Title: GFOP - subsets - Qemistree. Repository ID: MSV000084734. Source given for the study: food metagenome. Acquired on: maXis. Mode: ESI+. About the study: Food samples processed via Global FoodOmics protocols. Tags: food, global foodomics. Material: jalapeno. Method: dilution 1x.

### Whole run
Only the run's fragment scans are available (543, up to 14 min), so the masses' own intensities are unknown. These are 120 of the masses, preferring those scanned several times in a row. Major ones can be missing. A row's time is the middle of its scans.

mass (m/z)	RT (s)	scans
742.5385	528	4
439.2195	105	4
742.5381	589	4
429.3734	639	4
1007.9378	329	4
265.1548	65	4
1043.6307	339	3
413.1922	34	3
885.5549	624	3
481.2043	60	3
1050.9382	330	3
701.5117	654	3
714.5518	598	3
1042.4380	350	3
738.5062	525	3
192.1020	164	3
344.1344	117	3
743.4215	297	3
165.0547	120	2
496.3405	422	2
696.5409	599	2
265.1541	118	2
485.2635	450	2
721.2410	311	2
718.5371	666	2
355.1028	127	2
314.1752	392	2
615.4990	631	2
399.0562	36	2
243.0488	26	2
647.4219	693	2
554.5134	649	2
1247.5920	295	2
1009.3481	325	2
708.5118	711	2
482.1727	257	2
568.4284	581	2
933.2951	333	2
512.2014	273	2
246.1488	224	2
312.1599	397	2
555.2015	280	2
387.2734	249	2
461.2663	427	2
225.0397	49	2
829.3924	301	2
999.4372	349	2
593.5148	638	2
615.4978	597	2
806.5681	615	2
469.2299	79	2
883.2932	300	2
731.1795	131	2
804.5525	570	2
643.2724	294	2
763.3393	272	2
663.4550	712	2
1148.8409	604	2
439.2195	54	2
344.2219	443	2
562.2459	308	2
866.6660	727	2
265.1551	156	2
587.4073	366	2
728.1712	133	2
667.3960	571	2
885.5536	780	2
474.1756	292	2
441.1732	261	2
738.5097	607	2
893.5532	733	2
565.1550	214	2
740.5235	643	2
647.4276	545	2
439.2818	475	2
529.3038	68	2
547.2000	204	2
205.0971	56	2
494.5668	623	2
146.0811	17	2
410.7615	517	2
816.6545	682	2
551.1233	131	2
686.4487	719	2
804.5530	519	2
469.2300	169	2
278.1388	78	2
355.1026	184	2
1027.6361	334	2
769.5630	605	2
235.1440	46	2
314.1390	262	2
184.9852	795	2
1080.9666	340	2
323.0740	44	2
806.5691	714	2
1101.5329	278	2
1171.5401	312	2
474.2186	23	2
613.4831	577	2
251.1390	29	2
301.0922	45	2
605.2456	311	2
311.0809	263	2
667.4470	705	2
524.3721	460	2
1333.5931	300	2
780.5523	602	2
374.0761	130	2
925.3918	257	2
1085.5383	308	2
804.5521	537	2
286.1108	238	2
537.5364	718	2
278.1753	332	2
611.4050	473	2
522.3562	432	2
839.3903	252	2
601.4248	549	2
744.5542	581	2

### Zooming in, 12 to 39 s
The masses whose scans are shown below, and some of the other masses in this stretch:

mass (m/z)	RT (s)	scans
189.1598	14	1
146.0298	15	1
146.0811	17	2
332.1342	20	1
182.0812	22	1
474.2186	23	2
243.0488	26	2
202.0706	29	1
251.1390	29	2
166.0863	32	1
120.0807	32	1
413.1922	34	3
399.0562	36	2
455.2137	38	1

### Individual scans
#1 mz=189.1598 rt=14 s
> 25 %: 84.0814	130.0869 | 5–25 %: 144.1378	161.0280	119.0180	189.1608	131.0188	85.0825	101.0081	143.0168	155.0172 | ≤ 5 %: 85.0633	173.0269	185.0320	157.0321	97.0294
Composition C9H21N2O2+; not identified further. This scan alone may not settle the call.
Fragment ions:
  m/z 189.1608 precursor
  m/z 144.1378 C8H18NO+ (CH3NO lost)
  m/z 130.0869 C6H12NO2+ (C3H9N lost)
  m/z 84.0814 C5H10N+

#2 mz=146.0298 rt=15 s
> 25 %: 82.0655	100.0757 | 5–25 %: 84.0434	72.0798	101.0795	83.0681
No confident formula. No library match.

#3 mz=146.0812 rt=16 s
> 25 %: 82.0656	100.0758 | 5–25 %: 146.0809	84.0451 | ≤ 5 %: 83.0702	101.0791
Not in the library, but it fragments like threonine (CC(O)C(N)C(=O)O) offset by +26.0157 = +C2H2. 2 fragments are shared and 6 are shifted. That gives C6H11NO3 ([M+H]+). Reads as C2H2 more (two carbons and a double bond).
Fragment ions:
  m/z 146.0809 precursor
  m/z 100.0758 C5H10NO+ (CH2O2 lost)
  m/z 84.0451 C4H6NO+ (C2H6O2 lost)
  m/z 82.0656 C5H8N+ (CH2O2 + H2O lost)

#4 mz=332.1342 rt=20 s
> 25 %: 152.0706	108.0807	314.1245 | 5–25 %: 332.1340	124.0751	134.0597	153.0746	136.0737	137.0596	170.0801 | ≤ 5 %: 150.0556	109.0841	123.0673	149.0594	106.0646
Tentatively Pyridoxine + O-Hex, Cc1ncc(COC2OC(CO)C(O)C(O)C2O)c(CO)c1O or a related isomer (C14H21NO8, [M+H]+).
Possible structures for C14H21NO8 [M+H]+ (probability):
  24% Pyridoxine + O-Hex, Cc1ncc(COC2OC(CO)C(O)C(O)C2O)c(CO)c1O
  6% Cc1ncc(COCC2OC(O)C(O)C(O)C2O)c(CO)c1O
  4% Cc1ncc(COC2(CO)OC(CO)C(O)C2O)c(CO)c1O
  66% not listed
Fragment ions:
  m/z 332.1340 precursor
  m/z 314.1245 C14H20NO7+ (H2O lost)
  m/z 170.0801 C8H12NO3+
  m/z 152.0706 C8H10NO2+
  m/z 150.0556 C8H8NO2+
  m/z 137.0596 C8H9O2+
  m/z 134.0597 C8H8NO+
  m/z 124.0751 C7H10NO+
  m/z 108.0807 C7H10N+

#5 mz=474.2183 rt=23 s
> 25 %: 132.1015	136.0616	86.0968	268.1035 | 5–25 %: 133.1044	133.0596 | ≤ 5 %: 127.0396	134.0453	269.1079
By mass alone: 136.0616 C5H6N5+, 86.0968 C5H12N+. No confident formula. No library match.

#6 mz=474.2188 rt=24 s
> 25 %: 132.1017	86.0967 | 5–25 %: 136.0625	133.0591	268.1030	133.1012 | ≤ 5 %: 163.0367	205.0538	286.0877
By mass alone: 133.1012 C10H13+, 132.1017 C6H14NO2+, 86.0967 C5H12N+. No confident formula. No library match.

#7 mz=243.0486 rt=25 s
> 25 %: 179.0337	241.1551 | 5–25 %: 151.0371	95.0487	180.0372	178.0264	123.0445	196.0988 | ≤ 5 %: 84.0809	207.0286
Best ion formula, uncertain: C9H8N4NaO3+. This ion alone may not settle the call.
Fragment ions:
  m/z 123.0445 C7H7O2+
  m/z 95.0487 C6H7O+

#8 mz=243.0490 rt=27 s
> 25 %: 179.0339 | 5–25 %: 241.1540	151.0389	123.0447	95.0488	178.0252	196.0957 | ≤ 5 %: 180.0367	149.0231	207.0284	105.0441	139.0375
Best ion formula, uncertain: C9H8N4NaO3+. This ion alone may not settle the call.

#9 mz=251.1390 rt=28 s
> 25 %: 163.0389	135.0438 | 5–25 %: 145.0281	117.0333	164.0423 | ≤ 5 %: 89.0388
[M+H]+ of C13H18N2O3, probably Caffeoyl putrescin, NCCCCNC(=O)C=Cc1ccc(O)c(O)c1. Class: Cinnamic acids and derivatives.
Possible structures for C13H18N2O3 [M+H]+ (probability):
  88% Caffeoyl putrescin, NCCCCNC(=O)C=Cc1ccc(O)c(O)c1
  12% not listed
Fragment ions:
  m/z 163.0389 C9H7O3+ caffeoyl acylium
  m/z 135.0438 C8H7O2+ from *C=Cc1ccc(O)c(O)c1
  m/z 117.0333 C8H5O+

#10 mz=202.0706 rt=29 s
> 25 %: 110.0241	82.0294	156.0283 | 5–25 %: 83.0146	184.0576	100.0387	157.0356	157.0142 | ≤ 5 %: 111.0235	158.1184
Best ion formula, uncertain: C8H12NO5+.
Fragment ions:
  m/z 156.0283 C6H6NO4+ (C2H6O lost)
  m/z 110.0241 C5H4NO2+ (C3H8O3 lost)
  m/z 100.0387 C4H6NO2+
  m/z 82.0294 C4H4NO+

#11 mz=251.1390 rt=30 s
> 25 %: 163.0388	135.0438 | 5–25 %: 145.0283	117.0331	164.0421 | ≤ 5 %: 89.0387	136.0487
[M+H]+ of C13H18N2O3, probably Caffeoyl putrescin, NCCCCNC(=O)C=Cc1ccc(O)c(O)c1. Class: Cinnamic acids and derivatives.
Possible structures for C13H18N2O3 [M+H]+ (probability):
  88% Caffeoyl putrescin, NCCCCNC(=O)C=Cc1ccc(O)c(O)c1
  12% not listed
Fragment ions:
  m/z 163.0388 C9H7O3+ caffeoyl acylium
  m/z 135.0438 C8H7O2+ from *C=Cc1ccc(O)c(O)c1
  m/z 117.0331 C8H5O+

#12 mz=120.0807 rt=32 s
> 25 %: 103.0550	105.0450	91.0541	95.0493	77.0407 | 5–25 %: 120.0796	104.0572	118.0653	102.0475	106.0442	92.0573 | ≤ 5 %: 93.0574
Composition C8H10N+; not identified further. This scan alone may not settle the call.

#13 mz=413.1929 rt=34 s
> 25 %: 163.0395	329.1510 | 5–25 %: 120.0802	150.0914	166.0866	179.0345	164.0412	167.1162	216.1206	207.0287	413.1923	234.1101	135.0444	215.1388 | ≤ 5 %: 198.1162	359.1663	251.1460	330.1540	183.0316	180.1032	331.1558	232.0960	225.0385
C19H29N2O8+; most likely C19H28N2O8 as [M+H]+. No structure assigned.
Possible structures for C19H28N2O8 [M+H]+ (probability):
  18% O=C(C=Cc1ccc(O)c(O)c1)NCCCCNCC(=O)C(O)C(O)C(O)CO (in silico)
  82% not listed
Fragment ions:
  m/z 413.1923 precursor
  m/z 329.1510 C18H21N2O4+
  m/z 215.1388 C10H19N2O3+
  m/z 207.0287 C10H7O5+
  m/z 179.0345 C9H7O4+
  m/z 166.0866 C9H12NO2+
  m/z 163.0395 C9H7O3+
  m/z 150.0914 C9H12NO+
  m/z 135.0444 C8H7O2+
  m/z 120.0802 C8H10N+

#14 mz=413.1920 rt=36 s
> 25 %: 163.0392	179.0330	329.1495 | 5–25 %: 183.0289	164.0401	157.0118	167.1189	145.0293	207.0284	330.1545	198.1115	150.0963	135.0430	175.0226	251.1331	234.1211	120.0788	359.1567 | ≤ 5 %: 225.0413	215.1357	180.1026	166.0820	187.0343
C19H29N2O8+; most likely C19H28N2O8 as [M+H]+. No structure assigned.
Possible structures for C19H28N2O8 [M+H]+ (probability):
  15% O=C(C=Cc1ccc(O)c(O)c1)NCCCCNCC(=O)C(O)C(O)C(O)CO (in silico)
  85% not listed
Fragment ions:
  m/z 329.1495 C18H21N2O4+
  m/z 207.0284 C10H7O5+
  m/z 198.1115 C10H16NO3+
  m/z 183.0289 C8H7O5+
  m/z 180.1026 C10H14NO2+
  m/z 179.0330 C9H7O4+
  m/z 163.0392 C9H7O3+
  m/z 145.0293 C9H5O2+

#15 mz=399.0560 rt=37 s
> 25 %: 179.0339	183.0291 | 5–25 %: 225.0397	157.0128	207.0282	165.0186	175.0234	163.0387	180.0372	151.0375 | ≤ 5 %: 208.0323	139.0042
Best ion formula, uncertain: C16H15O12+.
Fragment ions:
  m/z 225.0397 C10H9O6+
  m/z 207.0282 C10H7O5+
  m/z 183.0291 C8H7O5+
  m/z 179.0339 C9H7O4+
  m/z 175.0234 C6H7O6+
  m/z 165.0186 C8H5O4+
  m/z 163.0387 C9H7O3+
  m/z 157.0128 C6H5O5+

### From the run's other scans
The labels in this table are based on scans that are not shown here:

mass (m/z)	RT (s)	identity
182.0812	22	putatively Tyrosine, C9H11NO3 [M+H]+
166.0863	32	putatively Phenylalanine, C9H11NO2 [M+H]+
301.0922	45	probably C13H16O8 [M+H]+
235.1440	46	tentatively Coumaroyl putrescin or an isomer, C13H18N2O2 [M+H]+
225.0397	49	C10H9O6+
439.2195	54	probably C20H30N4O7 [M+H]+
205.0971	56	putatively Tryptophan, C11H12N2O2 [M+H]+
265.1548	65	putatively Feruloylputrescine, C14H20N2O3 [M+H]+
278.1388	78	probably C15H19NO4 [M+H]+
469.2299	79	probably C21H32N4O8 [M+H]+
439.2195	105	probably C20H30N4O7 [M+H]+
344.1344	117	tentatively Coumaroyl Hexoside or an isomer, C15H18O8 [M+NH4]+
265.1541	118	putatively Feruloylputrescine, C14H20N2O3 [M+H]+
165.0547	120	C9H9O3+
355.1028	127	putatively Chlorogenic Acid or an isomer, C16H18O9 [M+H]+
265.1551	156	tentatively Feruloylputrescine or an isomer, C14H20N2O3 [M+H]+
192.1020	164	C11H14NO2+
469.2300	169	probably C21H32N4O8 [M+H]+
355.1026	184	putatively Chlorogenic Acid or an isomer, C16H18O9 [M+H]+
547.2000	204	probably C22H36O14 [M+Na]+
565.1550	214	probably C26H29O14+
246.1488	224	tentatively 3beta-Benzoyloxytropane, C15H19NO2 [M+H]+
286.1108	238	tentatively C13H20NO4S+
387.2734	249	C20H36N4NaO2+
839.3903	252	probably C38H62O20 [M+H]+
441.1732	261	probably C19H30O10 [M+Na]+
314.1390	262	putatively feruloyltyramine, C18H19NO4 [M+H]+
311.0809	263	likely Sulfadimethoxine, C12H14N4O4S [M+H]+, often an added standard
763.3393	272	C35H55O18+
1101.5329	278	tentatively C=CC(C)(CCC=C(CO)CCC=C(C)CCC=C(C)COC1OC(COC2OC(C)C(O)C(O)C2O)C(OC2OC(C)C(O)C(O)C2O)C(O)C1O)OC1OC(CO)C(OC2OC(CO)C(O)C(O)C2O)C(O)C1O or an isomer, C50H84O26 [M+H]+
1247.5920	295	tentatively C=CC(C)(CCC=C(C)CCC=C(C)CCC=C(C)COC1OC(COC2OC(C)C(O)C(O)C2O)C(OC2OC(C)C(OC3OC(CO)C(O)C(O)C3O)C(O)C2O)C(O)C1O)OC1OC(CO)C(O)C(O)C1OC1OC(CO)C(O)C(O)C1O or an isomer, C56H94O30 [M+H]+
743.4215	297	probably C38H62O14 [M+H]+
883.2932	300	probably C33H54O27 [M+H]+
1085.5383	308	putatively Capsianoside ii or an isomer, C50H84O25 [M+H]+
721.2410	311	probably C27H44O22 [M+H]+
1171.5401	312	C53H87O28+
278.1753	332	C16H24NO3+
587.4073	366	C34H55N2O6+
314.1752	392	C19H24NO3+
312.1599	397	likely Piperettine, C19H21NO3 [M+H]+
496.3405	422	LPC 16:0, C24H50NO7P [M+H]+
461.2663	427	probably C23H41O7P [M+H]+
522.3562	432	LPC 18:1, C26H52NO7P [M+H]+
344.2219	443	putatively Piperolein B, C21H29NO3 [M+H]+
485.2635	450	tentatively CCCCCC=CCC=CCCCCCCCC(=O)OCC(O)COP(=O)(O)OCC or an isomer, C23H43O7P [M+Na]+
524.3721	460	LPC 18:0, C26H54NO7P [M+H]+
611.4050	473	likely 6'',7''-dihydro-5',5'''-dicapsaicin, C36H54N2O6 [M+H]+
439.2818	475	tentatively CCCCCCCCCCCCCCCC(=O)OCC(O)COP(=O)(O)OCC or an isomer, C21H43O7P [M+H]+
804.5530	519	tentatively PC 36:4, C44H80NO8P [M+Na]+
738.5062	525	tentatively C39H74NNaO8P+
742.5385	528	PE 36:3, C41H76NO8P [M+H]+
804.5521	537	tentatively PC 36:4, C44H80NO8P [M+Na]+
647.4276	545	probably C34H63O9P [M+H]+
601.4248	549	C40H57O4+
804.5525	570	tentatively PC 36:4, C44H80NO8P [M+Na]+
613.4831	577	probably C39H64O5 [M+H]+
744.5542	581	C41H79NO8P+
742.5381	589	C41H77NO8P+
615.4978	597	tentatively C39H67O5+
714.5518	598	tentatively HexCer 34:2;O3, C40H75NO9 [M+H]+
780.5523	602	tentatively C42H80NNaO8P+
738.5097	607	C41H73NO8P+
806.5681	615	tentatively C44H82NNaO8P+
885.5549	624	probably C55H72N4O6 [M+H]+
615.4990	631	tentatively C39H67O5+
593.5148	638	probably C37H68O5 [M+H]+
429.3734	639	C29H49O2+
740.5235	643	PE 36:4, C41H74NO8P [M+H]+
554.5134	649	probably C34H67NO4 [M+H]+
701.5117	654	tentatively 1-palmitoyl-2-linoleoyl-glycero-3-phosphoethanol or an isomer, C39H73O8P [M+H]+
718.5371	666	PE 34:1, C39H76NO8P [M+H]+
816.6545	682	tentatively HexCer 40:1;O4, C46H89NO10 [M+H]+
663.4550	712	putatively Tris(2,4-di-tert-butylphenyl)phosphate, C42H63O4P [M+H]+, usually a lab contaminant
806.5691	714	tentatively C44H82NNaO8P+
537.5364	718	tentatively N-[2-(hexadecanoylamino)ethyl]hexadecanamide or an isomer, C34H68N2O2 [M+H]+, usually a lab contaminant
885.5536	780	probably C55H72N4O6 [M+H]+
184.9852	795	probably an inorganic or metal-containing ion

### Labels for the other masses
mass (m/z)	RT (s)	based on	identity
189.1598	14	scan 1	probably C9H21N2O2+
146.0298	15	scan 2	unknown
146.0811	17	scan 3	probably C6H11NO3 [M+H]+
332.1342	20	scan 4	tentatively Pyridoxine + O-Hex or an isomer, C14H21NO8 [M+H]+
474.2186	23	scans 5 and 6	unknown
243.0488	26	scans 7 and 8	tentatively C9H8N4NaO3+
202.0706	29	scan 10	tentatively C8H12NO5+
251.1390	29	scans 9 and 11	likely Caffeoyl putrescin, C13H18N2O3 [M+H]+
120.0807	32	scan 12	probably C8H10N+
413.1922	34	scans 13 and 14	probably C19H28N2O8 [M+H]+
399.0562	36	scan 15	tentatively C16H15O12+
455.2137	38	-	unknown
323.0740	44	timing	probably [M+Na]+ of the molecule that gives 301.0922 (C13H16O8)
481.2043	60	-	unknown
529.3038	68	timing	probably [2M+H]+ of the molecule that gives 265.1548 (putatively Feruloylputrescine)
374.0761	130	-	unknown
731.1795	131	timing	probably [2M+Na]+ of the molecule that gives 355.1028 (putatively Chlorogenic Acid or an isomer)
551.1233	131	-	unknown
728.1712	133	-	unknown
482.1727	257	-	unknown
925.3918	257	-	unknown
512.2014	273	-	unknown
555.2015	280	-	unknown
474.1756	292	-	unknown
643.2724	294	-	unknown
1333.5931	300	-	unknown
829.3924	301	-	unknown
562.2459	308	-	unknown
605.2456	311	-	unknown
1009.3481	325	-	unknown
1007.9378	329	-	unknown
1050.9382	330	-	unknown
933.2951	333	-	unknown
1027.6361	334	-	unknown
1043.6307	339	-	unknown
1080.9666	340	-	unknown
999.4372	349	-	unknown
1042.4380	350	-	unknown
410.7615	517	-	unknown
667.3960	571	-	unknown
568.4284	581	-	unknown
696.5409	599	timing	probably [M+H-H2O]+ of the molecule that gives 714.5518 (tentatively HexCer 34:2;O3)
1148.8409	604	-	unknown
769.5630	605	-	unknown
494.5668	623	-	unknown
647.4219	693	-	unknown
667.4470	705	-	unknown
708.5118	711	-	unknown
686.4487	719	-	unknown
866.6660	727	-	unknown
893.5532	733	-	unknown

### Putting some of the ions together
- At 45 s, 2 masses probably come from one molecule, C13H16O8: 301.0922 [M+H]+ and 323.0740 [M+Na]+.
- At 65 s, 2 masses probably come from one molecule, putatively Feruloylputrescine (C14H20N2O3): 265.1548 [M+H]+ and 529.3038 [2M+H]+.
- At 127 s, 2 masses probably come from one molecule, putatively Chlorogenic Acid or an isomer (C16H18O9): 355.1028 [M+H]+ and 731.1795 [2M+Na]+.
- At 598 s, 2 masses probably come from one molecule, tentatively HexCer 34:2;O3 (C40H75NO9): 714.5518 [M+H]+ and 696.5409 [M+H-H2O]+.